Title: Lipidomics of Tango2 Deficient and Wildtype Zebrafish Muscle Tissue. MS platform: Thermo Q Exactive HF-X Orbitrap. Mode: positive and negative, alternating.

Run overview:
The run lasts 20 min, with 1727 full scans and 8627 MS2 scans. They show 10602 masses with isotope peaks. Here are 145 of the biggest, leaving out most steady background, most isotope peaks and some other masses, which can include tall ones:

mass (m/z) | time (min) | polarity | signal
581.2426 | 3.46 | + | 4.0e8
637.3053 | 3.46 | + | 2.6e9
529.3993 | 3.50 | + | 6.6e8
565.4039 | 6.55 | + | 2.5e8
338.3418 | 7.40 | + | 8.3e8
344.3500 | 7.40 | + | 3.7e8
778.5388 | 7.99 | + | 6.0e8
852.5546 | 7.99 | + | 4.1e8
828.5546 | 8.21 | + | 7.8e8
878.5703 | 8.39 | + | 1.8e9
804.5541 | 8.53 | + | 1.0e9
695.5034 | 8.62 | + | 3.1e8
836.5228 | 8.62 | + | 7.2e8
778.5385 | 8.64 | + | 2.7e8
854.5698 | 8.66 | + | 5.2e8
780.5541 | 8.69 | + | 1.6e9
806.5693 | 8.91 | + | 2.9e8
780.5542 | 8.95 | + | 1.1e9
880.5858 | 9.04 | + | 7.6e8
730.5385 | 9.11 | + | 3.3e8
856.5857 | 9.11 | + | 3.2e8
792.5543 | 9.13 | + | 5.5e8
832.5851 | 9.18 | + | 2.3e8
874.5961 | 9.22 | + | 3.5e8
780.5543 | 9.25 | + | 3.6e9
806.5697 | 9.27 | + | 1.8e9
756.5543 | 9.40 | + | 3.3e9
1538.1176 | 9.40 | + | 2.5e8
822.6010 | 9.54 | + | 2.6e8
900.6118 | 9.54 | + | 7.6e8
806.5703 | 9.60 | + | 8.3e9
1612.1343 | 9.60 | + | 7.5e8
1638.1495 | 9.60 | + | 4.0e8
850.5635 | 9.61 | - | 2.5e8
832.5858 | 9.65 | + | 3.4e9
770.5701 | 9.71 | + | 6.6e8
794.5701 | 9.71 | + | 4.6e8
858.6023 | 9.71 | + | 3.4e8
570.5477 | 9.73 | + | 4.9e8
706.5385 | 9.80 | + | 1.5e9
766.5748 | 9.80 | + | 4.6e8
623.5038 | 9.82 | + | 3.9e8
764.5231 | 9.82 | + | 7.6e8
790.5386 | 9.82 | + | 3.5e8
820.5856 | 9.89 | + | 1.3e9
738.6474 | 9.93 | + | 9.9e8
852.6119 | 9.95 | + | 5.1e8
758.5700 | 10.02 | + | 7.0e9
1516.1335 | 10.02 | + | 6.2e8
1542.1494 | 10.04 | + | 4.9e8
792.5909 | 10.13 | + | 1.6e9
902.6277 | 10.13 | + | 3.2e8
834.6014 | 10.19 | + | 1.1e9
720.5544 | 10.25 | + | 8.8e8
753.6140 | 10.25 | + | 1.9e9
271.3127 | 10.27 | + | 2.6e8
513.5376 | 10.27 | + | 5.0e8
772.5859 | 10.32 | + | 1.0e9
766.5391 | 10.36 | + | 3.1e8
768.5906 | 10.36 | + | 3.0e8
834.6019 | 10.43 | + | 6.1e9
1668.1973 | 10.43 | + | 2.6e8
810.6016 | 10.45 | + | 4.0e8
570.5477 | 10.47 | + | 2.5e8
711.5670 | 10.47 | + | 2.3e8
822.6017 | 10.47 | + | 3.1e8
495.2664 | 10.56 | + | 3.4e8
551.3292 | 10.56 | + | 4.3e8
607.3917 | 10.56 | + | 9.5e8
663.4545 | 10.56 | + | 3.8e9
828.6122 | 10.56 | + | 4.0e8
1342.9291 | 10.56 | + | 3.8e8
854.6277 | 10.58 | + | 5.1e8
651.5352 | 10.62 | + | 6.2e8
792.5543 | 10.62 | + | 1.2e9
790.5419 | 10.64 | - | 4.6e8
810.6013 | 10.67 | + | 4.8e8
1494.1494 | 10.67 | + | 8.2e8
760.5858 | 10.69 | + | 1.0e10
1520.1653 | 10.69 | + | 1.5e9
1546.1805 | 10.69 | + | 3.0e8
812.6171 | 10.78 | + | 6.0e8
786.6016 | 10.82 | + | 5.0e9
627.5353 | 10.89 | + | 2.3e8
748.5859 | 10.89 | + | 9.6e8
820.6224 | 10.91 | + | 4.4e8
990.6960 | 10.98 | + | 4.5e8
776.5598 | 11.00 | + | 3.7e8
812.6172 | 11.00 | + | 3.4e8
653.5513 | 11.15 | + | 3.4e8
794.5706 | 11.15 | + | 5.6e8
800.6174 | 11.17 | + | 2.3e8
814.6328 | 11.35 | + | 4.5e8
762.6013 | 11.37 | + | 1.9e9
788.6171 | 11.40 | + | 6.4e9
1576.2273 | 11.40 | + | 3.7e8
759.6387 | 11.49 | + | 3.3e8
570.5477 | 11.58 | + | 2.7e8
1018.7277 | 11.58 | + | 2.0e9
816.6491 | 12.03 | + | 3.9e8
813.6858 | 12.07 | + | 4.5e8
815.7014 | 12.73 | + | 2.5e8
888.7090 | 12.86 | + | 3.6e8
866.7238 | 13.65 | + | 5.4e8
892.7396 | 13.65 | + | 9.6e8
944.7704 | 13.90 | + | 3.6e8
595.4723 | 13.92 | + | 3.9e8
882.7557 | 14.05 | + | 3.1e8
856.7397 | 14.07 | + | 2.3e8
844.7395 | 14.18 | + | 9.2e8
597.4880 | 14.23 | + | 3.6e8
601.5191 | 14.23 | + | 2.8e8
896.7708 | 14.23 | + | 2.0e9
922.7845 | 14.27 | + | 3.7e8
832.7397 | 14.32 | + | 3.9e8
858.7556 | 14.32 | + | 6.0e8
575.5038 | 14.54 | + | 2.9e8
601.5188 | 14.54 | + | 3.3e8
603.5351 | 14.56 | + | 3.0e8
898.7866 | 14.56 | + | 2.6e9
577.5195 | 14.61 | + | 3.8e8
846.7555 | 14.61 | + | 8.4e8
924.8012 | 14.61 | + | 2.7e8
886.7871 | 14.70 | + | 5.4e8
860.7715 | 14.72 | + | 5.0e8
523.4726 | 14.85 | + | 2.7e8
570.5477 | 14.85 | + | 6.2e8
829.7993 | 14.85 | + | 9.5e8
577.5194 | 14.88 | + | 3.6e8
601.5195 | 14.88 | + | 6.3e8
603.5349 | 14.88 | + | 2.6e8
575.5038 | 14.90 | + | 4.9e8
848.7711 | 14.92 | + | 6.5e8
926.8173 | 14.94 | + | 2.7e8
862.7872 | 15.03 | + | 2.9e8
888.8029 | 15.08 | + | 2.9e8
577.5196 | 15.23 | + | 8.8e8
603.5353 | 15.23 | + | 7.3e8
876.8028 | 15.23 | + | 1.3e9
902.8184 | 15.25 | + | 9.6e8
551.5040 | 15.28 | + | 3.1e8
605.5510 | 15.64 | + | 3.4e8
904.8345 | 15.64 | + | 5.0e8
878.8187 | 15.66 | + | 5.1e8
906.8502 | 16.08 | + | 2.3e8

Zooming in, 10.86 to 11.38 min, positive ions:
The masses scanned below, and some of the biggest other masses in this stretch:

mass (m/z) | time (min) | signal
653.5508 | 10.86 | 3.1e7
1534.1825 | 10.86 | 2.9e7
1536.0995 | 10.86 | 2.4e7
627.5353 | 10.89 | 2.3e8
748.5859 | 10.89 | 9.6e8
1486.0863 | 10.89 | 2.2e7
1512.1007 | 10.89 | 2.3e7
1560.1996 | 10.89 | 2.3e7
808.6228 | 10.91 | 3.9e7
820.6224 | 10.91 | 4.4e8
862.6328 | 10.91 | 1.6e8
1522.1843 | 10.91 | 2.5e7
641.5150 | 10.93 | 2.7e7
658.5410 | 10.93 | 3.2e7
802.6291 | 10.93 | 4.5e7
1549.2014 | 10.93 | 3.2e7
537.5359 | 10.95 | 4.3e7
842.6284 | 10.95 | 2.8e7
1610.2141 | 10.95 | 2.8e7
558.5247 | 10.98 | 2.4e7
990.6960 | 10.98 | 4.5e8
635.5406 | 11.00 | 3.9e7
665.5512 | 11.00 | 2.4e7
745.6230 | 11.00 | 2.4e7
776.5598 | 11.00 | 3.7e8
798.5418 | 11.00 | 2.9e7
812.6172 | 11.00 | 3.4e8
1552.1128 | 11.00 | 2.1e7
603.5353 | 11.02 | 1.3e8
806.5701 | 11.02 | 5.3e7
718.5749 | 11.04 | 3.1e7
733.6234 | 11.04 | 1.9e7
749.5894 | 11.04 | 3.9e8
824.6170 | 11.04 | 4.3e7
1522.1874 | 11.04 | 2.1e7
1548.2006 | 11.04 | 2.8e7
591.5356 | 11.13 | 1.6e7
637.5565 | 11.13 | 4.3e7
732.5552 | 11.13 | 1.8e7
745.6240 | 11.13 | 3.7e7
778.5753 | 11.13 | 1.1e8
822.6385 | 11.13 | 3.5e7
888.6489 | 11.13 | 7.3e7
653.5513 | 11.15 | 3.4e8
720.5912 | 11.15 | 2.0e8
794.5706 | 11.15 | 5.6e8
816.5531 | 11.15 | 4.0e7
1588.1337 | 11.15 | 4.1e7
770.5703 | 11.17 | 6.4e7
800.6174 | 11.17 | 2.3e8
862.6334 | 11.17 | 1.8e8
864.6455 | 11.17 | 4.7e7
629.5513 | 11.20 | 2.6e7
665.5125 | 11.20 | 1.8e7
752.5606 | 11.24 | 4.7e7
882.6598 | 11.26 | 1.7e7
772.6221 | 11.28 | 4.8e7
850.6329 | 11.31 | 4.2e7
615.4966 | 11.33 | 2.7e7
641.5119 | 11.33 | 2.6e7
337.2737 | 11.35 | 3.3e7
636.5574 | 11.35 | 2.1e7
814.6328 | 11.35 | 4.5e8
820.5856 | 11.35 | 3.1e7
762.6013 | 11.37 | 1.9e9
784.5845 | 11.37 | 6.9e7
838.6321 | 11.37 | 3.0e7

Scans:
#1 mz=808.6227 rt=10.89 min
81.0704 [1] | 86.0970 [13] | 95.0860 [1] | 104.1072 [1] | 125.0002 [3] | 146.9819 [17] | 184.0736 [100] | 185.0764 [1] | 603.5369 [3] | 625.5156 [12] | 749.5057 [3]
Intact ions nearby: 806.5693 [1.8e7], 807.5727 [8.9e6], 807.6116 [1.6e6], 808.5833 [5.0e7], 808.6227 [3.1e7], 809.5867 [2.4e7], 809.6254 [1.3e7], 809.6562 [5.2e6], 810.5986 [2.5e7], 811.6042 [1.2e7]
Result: Best ion formula, uncertain: C47H87NO7P+. The spectrum may be mixed.
Peak assignments:
86.0970 C5H12N+
184.0736 C5H15NO4P+

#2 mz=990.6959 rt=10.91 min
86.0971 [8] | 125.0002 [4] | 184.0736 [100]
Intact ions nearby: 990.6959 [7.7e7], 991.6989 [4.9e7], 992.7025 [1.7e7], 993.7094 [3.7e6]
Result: Likely the lipid PC 52:12 (C60H96NO8P, [M+H]+).
Peak assignments:
86.0971 C5H12N+
125.0002 C2H6O4P+
184.0736 C5H15NO4P+

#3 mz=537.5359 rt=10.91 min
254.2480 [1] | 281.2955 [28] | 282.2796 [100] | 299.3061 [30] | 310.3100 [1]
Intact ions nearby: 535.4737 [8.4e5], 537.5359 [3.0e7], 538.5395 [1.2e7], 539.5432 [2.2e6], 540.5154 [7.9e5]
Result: [M+H]+ of C34H68N2O2; probably N-[2-(hexadecanoylamino)ethyl]hexadecanamide, CCCCCCCCCCCCCCCC(=O)NCCNC(=O)CCCCCCCCCCCCCCC or a near isomer. Likely class: Fatty Acyls.
Peak assignments:
281.2955 C18H37N2+
282.2796 C18H36NO+
299.3061 C18H39N2O+

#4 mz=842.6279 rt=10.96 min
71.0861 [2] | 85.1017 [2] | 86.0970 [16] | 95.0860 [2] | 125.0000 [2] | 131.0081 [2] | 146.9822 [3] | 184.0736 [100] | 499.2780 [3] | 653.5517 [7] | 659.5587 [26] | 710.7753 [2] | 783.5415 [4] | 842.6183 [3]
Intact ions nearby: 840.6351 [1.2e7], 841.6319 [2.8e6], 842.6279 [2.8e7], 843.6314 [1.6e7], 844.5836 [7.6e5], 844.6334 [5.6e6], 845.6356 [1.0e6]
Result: Best ion formula, uncertain: C47H89NO9P+. Another ion of the same compound would help confirm this.
Peak assignments:
86.0970 C5H12N+
184.0736 C5H15NO4P+
653.5517 C36H78O7P+

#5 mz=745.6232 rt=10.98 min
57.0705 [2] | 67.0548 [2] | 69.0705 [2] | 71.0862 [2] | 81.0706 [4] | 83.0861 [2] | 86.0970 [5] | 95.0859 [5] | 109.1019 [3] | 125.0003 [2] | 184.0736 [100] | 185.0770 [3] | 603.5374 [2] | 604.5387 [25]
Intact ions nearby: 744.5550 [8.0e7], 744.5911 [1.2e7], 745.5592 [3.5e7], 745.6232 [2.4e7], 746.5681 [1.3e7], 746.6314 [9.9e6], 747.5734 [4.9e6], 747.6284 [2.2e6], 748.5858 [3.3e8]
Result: Likely the lipid SM 37:1;O2 (C42H85N2O6P, [M+H]+). The spectrum may be mixed.
Peak assignments:
81.0706 C6H9+
86.0970 C5H12N+
95.0859 C7H11+
184.0736 C5H15NO4P+

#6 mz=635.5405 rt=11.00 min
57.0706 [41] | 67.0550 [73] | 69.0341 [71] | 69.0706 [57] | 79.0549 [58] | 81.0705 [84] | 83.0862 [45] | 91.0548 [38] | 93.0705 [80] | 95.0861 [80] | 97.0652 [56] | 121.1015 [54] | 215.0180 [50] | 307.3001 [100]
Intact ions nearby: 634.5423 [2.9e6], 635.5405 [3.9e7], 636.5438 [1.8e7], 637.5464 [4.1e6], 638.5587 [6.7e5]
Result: Best ion formula, uncertain: C43H71O3+.
Peak assignments:
57.0706 C4H9+
67.0550 C5H7+
69.0341 C4H5O+
69.0706 C5H9+
79.0549 C6H7+
81.0705 C6H9+
83.0862 C6H11+
91.0548 C7H7+
93.0705 C7H9+
95.0861 C7H11+
97.0652 C6H9O+
121.1015 C9H13+
307.3001 C21H39O+

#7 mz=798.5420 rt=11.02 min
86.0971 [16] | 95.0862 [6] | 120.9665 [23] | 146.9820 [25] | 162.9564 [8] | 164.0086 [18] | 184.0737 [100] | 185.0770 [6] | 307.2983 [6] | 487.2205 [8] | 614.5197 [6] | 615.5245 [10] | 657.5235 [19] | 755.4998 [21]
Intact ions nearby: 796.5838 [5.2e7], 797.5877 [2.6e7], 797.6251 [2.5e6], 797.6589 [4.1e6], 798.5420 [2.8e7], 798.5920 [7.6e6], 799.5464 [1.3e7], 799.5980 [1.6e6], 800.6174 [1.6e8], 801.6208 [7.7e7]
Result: Best ion formula, uncertain: C45H78NNaO7P+.
Peak assignments:
86.0971 C5H12N+
95.0862 C7H11+
146.9820 C2H5NaO4P+
164.0086 C2H8NNaO4P+
307.2983 C19H40NaO+
657.5235 C43H70NaO3+
755.4998 C43H73NaO7P+ loss of C2H5N

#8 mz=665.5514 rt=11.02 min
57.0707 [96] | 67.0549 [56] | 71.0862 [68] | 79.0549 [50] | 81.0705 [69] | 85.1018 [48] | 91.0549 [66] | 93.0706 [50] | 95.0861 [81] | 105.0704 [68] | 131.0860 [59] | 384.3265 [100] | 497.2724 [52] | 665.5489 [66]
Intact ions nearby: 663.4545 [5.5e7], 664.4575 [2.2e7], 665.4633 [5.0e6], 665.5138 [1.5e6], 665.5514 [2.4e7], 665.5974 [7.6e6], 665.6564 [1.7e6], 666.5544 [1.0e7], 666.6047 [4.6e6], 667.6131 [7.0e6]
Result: Small ions: 131.0860 C10H11+, 105.0704 C8H9+, 95.0861 C7H11+, 93.0706 C7H9+, 91.0549 C7H7+, 85.1018 C6H13+, 81.0705 C6H9+, 79.0549 C6H7+, 71.0862 C5H11+, 67.0549 C5H7+, 57.0707 C4H9+. Commonly read as 91.0549 (benzyl or tropylium), though other structures fit.

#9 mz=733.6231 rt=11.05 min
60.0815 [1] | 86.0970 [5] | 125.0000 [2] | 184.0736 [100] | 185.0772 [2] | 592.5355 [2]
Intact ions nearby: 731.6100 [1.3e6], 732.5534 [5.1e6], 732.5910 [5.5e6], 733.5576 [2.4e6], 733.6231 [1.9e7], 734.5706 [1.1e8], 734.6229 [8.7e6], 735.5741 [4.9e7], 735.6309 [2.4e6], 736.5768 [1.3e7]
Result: [M+H]+ of SM 36:0;O2, C41H85N2O6P (rule-based lipid annotation).
Peak assignments:
86.0970 C5H12N+
184.0736 C5H15NO4P+

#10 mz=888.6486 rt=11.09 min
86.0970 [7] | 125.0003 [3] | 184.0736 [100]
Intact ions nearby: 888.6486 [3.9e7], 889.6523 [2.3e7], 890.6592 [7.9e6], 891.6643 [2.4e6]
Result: [M+H]+ of PC 44:7, C52H90NO8P.
Peak assignments:
86.0970 C5H12N+
184.0736 C5H15NO4P+

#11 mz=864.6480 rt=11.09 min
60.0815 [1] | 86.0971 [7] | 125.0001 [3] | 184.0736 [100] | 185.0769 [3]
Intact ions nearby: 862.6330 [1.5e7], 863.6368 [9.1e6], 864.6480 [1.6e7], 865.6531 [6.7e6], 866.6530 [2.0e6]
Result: PC 42:5, C50H90NO8P, [M+H]+; phosphatidylcholine by its class-specific fragments. Sum composition; the individual chains are not resolved.
Peak assignments:
86.0971 C5H12N+
184.0736 C5H15NO4P+

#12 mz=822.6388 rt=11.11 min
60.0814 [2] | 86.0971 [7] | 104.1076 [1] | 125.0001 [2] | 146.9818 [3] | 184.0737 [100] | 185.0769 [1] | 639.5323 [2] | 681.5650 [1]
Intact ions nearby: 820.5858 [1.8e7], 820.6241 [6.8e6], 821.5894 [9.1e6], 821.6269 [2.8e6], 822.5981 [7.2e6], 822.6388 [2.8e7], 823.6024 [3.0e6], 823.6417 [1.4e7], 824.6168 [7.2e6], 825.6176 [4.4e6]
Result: Likely formula C48H88NO7P ([M+H]+, ion C48H89NO7P+).
Peak assignments:
86.0971 C5H12N+
184.0737 C5H15NO4P+

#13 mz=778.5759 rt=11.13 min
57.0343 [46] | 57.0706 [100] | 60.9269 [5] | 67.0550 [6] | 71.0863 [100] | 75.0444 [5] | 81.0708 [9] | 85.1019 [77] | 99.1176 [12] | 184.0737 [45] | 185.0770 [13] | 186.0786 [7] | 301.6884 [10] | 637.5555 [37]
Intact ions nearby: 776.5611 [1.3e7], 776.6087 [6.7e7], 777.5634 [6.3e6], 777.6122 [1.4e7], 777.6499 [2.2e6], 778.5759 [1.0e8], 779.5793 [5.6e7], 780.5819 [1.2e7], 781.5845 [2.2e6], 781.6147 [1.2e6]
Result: Ion formula C45H81NO7P+; adduct and structure open.
Peak assignments:
57.0343 C3H5O+
57.0706 C4H9+
67.0550 C5H7+
71.0863 C5H11+
75.0444 C3H7O2+
81.0708 C6H9+
85.1019 C6H13+
99.1176 C7H15+
184.0737 C5H15NO4P+

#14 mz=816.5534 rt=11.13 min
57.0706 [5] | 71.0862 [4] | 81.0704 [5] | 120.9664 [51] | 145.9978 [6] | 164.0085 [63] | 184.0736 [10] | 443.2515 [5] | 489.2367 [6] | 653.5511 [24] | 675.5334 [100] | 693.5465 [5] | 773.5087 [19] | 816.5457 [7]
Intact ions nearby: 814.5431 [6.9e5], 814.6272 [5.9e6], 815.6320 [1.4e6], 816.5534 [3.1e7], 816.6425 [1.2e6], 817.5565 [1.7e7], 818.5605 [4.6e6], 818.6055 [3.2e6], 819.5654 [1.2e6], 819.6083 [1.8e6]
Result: Ion formula C45H80NNaO8P+; adduct and structure open.

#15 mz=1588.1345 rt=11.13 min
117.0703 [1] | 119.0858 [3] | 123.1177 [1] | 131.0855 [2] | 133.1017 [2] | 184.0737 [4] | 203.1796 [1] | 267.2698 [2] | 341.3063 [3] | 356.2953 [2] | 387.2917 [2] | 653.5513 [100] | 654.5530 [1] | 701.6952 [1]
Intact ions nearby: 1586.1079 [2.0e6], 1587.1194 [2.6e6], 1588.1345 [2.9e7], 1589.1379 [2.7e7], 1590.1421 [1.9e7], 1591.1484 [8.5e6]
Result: Ion formula C90H161N2O16P2+; adduct and structure open. Another ion of the same compound would help confirm this. Much of the strong signal is not assigned to this ion.

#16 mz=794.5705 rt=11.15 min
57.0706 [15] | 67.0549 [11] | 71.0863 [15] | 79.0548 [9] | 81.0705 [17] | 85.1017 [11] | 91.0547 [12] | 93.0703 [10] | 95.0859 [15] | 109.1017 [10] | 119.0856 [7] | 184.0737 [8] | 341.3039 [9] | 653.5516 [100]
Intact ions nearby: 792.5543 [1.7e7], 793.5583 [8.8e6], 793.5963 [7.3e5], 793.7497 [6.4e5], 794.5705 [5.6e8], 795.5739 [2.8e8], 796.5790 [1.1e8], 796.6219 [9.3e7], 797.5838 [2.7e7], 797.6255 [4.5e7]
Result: Ion formula C45H81NO8P+; adduct and structure open.

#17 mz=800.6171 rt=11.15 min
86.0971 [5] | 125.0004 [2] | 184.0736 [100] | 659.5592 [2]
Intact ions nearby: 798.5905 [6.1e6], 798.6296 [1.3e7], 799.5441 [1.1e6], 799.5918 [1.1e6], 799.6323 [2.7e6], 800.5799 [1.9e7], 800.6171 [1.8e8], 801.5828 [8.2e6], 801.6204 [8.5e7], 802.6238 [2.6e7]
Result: Likely formula C45H86NO8P ([M+H]+, ion C45H87NO8P+).
Peak assignments:
86.0971 C5H12N+
184.0736 C5H15NO4P+

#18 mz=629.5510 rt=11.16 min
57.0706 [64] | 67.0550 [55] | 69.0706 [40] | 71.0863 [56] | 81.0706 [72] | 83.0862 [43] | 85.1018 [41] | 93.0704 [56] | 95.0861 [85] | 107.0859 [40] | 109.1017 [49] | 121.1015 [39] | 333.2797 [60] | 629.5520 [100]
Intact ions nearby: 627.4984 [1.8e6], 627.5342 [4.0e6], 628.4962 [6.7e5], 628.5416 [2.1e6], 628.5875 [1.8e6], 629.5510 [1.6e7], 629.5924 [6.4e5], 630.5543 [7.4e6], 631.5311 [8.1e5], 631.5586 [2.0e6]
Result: Best ion formula, uncertain: C41H73O4+.
Peak assignments:
57.0706 C4H9+
67.0550 C5H7+
69.0706 C5H9+
71.0863 C5H11+
81.0706 C6H9+
83.0862 C6H11+
85.1018 C6H13+
93.0704 C7H9+
95.0861 C7H11+
107.0859 C8H11+
109.1017 C8H13+
121.1015 C9H13+
333.2797 C22H37O2+
629.5520 C41H73O4+ precursor

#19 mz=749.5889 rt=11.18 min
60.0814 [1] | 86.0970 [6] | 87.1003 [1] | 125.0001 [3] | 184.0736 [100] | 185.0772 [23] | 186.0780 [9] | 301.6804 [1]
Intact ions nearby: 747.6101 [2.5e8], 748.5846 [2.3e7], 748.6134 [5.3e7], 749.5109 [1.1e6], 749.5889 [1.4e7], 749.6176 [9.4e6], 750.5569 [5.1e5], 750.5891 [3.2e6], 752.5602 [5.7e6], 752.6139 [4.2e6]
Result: Likely the lipid PC 33:0 (C41H82NO8P, [M+H]+). What was isolated is the M+1 isotope of that ion.

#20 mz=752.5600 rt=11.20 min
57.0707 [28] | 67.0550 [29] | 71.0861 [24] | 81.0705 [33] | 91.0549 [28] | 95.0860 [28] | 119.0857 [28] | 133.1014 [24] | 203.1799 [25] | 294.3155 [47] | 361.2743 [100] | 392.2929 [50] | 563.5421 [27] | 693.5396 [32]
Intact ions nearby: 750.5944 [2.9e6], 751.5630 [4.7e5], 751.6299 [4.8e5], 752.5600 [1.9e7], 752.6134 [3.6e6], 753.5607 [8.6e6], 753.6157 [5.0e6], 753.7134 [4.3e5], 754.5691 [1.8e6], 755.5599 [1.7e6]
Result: Ion formula C43H79NO7P+; adduct and structure open. Likely class: Glycerophospholipids.
Peak assignments:
57.0707 C4H9+
67.0550 C5H7+
71.0861 C5H11+
81.0705 C6H9+
91.0549 C7H7+
95.0860 C7H11+
119.0857 C9H11+
133.1014 C10H13+
203.1799 C15H23+
294.3155 C20H40N+
361.2743 C23H37O3+
392.2929 C20H43NO4P+
563.5421 C37H71O3+

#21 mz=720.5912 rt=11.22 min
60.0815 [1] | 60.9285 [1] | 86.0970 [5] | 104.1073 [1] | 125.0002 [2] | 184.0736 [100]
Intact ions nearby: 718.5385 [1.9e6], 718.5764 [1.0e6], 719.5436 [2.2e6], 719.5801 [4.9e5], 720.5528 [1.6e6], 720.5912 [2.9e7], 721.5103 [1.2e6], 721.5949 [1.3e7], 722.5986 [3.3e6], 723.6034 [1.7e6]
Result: [M+H]+ of PC O-32:0, C40H82NO7P (rule-based lipid annotation).
Peak assignments:
86.0970 C5H12N+
184.0736 C5H15NO4P+

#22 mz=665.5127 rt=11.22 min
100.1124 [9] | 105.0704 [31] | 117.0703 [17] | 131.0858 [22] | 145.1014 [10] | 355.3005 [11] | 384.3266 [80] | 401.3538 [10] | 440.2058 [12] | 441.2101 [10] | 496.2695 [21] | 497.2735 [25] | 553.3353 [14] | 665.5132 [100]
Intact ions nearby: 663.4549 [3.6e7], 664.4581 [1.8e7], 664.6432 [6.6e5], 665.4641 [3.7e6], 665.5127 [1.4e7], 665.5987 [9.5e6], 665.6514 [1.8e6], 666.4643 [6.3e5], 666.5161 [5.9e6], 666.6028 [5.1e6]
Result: Best ion formula, uncertain: C41H70NaO5+. The spectrum may be mixed.
Peak assignments:
105.0704 C8H9+
117.0703 C9H9+
131.0858 C10H11+
145.1014 C11H13+
665.5132 C41H70NaO5+ precursor

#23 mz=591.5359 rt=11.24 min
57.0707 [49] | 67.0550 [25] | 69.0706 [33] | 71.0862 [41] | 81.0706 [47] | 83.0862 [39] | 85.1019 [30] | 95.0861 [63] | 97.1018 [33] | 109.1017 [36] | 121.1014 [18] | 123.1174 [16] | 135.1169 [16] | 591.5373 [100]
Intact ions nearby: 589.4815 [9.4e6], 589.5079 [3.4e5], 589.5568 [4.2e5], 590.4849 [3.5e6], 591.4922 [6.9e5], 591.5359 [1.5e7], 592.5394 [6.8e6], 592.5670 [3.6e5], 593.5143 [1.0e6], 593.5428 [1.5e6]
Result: Ion formula C38H71O4+; adduct and structure open.
Peak assignments:
57.0707 C4H9+
67.0550 C5H7+
69.0706 C5H9+
71.0862 C5H11+
81.0706 C6H9+
83.0862 C6H11+
85.1019 C6H13+
95.0861 C7H11+
97.1018 C7H13+
109.1017 C8H13+
121.1014 C9H13+
123.1174 C9H15+
135.1169 C10H15+
591.5373 C38H71O4+ precursor

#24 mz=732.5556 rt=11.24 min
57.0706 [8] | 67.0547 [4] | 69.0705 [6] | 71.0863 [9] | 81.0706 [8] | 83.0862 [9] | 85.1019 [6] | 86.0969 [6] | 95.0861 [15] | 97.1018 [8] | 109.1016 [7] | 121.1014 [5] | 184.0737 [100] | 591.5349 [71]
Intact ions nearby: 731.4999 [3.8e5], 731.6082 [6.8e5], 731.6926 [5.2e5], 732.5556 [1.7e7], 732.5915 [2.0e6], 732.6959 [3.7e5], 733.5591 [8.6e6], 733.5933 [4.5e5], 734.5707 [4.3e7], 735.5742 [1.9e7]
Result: Ion formula C40H79NO8P+; adduct and structure open.
Peak assignments:
57.0706 C4H9+
69.0705 C5H9+
71.0863 C5H11+
81.0706 C6H9+
83.0862 C6H11+
85.1019 C6H13+
86.0969 C5H12N+
95.0861 C7H11+
97.1018 C7H13+
109.1016 C8H13+
121.1014 C9H13+
184.0737 C5H15NO4P+
591.5349 C38H71O4+

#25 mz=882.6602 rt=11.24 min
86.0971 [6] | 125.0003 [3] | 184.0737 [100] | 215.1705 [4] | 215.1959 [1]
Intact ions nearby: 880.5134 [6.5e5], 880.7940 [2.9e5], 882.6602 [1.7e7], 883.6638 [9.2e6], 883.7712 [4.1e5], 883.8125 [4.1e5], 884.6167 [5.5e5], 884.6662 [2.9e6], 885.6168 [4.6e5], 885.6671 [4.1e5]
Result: Likely the lipid PC 42:4;O (C50H92NO9P, [M+H]+).
Peak assignments:
86.0971 C5H12N+
184.0737 C5H15NO4P+

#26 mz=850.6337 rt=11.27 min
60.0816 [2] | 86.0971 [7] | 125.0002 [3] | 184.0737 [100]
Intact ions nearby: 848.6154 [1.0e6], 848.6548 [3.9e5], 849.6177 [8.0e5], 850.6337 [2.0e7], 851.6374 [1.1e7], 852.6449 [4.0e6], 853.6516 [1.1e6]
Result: Likely formula C49H88NO8P ([M+H]+, ion C49H89NO8P+).
Peak assignments:
86.0971 C5H12N+
184.0737 C5H15NO4P+

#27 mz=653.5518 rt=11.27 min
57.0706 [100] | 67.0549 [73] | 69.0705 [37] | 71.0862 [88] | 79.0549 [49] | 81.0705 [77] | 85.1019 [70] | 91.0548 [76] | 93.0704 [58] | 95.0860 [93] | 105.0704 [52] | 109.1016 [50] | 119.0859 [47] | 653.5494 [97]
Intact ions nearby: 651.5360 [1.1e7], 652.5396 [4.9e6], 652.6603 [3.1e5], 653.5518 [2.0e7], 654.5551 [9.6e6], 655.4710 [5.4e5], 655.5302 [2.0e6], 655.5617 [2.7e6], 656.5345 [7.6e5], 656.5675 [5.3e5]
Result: Likely formula C43H74O5 ([M+H-H2O]+, ion C43H73O4+).
Peak assignments:
57.0706 C4H9+
67.0549 C5H7+
69.0705 C5H9+
71.0862 C5H11+
79.0549 C6H7+
81.0705 C6H9+
85.1019 C6H13+
91.0548 C7H7+
93.0704 C7H9+
95.0860 C7H11+
105.0704 C8H9+
109.1016 C8H13+
119.0859 C9H11+
653.5494 C43H73O4+ precursor

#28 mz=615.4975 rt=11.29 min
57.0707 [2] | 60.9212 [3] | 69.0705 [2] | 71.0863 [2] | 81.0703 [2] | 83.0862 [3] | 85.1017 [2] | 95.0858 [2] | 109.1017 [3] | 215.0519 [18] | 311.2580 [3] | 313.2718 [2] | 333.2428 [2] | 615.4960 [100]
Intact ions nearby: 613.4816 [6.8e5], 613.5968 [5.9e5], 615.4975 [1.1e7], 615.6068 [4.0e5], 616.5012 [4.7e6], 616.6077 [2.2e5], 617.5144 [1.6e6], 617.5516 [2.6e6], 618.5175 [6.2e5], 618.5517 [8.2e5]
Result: Small ions: 109.1017 C8H13+, 95.0858 C7H11+, 85.1017 C6H13+, 83.0862 C6H11+, 81.0703 C6H9+, 71.0863 C5H11+, 69.0705 C5H9+, 57.0707 C4H9+.

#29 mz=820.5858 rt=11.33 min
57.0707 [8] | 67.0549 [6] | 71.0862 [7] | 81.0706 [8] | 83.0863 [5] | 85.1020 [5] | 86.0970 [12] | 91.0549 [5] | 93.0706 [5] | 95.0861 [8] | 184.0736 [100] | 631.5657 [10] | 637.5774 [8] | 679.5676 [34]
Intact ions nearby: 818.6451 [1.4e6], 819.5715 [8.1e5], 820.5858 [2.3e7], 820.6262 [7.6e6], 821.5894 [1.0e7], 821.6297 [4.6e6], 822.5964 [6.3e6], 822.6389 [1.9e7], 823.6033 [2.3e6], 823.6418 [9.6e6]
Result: Ion formula C47H83NO8P+; adduct and structure open. Likely class: Glycerophospholipids. A better scan would help confirm this.
Peak assignments:
57.0707 C4H9+
67.0549 C5H7+
71.0862 C5H11+
81.0706 C6H9+
83.0863 C6H11+
85.1020 C6H13+
86.0970 C5H12N+
91.0549 C7H7+
93.0706 C7H9+
95.0861 C7H11+
184.0736 C5H15NO4P+
631.5657 C41H75O4+
637.5774 C40H77O5+

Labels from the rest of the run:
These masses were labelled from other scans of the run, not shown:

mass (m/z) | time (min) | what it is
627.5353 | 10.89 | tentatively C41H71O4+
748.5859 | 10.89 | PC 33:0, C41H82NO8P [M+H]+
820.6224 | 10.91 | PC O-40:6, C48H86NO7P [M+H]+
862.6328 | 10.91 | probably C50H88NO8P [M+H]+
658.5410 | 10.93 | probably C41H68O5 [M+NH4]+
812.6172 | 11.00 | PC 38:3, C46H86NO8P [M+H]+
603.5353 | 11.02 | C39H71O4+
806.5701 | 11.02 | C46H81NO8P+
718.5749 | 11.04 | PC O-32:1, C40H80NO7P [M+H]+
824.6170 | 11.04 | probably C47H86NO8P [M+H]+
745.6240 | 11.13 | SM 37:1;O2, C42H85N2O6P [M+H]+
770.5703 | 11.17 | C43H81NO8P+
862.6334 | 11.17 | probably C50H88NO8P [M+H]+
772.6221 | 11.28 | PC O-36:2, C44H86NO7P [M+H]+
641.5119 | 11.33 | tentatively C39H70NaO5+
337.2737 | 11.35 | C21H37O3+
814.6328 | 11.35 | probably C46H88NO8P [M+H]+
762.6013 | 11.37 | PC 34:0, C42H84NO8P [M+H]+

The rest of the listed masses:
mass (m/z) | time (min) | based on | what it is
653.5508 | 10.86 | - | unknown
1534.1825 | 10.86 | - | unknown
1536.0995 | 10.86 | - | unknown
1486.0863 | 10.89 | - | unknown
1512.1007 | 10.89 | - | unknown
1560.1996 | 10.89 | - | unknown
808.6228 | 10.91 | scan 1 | tentatively C47H87NO7P+ (the spectrum may be mixed)
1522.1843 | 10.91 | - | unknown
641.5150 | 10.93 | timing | probably [M+H]+ of the molecule that gives 658.5410 (C41H68O5)
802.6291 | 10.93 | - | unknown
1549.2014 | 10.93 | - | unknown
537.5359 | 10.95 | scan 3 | likely N-[2-(hexadecanoylamino)ethyl]hexadecanamide or an isomer, C34H68N2O2 [M+H]+, usually a lab contaminant
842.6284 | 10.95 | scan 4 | tentatively C47H89NO9P+
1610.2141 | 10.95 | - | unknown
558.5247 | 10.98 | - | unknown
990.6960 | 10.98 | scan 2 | likely PC 52:12, C60H96NO8P [M+H]+
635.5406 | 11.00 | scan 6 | tentatively C43H71O3+
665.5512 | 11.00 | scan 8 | unknown
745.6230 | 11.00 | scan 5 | likely SM 37:1;O2, C42H85N2O6P [M+H]+ (the spectrum may be mixed)
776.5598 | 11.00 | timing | probably [M+H]+ of the molecule that gives 798.5418 (tentatively C45H78NO7P)
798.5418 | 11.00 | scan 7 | tentatively C45H78NNaO7P+, which with 776.5598 and 1552.1128 fits [M+Na]+ of C45H78NO7P
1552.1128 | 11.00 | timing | probably [2M+H]+ of the molecule that gives 798.5418 (tentatively C45H78NO7P)
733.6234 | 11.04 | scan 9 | SM 36:0;O2, C41H85N2O6P [M+H]+
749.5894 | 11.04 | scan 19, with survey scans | probably an isotope peak of 748.5861
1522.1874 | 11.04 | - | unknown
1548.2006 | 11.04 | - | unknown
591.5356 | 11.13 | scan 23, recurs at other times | C38H71O4+ (perhaps background, or a peak's tail)
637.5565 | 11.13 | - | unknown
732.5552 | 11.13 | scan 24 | C40H79NO8P+
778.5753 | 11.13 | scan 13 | C45H81NO7P+
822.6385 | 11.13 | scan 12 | probably C48H88NO7P [M+H]+
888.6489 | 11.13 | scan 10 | PC 44:7, C52H90NO8P [M+H]+
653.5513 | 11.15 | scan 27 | probably C43H74O5 [M+H-H2O]+
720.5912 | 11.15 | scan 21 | PC O-32:0, C40H82NO7P [M+H]+
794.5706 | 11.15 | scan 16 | probably C45H81NO8P+, which with 816.5531 and 1588.1337 fits [M+H]+ of C45H80NO8P
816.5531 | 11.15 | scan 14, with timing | probably [M+Na]+ of the molecule that gives 794.5706 (C45H80NO8P)
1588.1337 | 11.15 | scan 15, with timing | probably [2M+H]+ of the molecule that gives 794.5706 (C45H80NO8P)
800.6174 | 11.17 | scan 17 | probably C45H86NO8P [M+H]+
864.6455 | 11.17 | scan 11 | PC 42:5, C50H90NO8P [M+H]+
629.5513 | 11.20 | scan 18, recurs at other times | tentatively C41H73O4+ (perhaps background, or a peak's tail)
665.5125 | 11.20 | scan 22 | tentatively C41H70NaO5+ (the spectrum may be mixed)
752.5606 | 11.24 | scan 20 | C43H79NO7P+
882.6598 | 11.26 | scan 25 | likely PC 42:4;O, C50H92NO9P [M+H]+
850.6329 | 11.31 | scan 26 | probably C49H88NO8P [M+H]+
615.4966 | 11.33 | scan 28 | unknown
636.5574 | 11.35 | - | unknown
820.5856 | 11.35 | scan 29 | probably C47H83NO8P+
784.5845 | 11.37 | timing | probably [M+Na]+ of the molecule that gives 762.6013 (PC 34:0)
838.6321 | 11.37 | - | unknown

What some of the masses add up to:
- At 10.93 min, 2 masses probably come from one molecule, C41H68O5: 658.5410 [M+NH4]+ and 641.5150 [M+H]+.
- At 11.00 min, 3 masses probably come from one molecule, C45H78NO7P: 798.5418 [M+Na]+, 776.5598 [M+H]+ and 1552.1128 [2M+H]+.
- At 11.15 min, 3 masses probably come from one molecule, C45H80NO8P: 794.5706 [M+H]+, 816.5531 [M+Na]+ and 1588.1337 [2M+H]+.
- At 11.37 min, 2 masses probably come from one molecule, PC 34:0 (C42H84NO8P): 762.6013 [M+H]+ and 784.5845 [M+Na]+.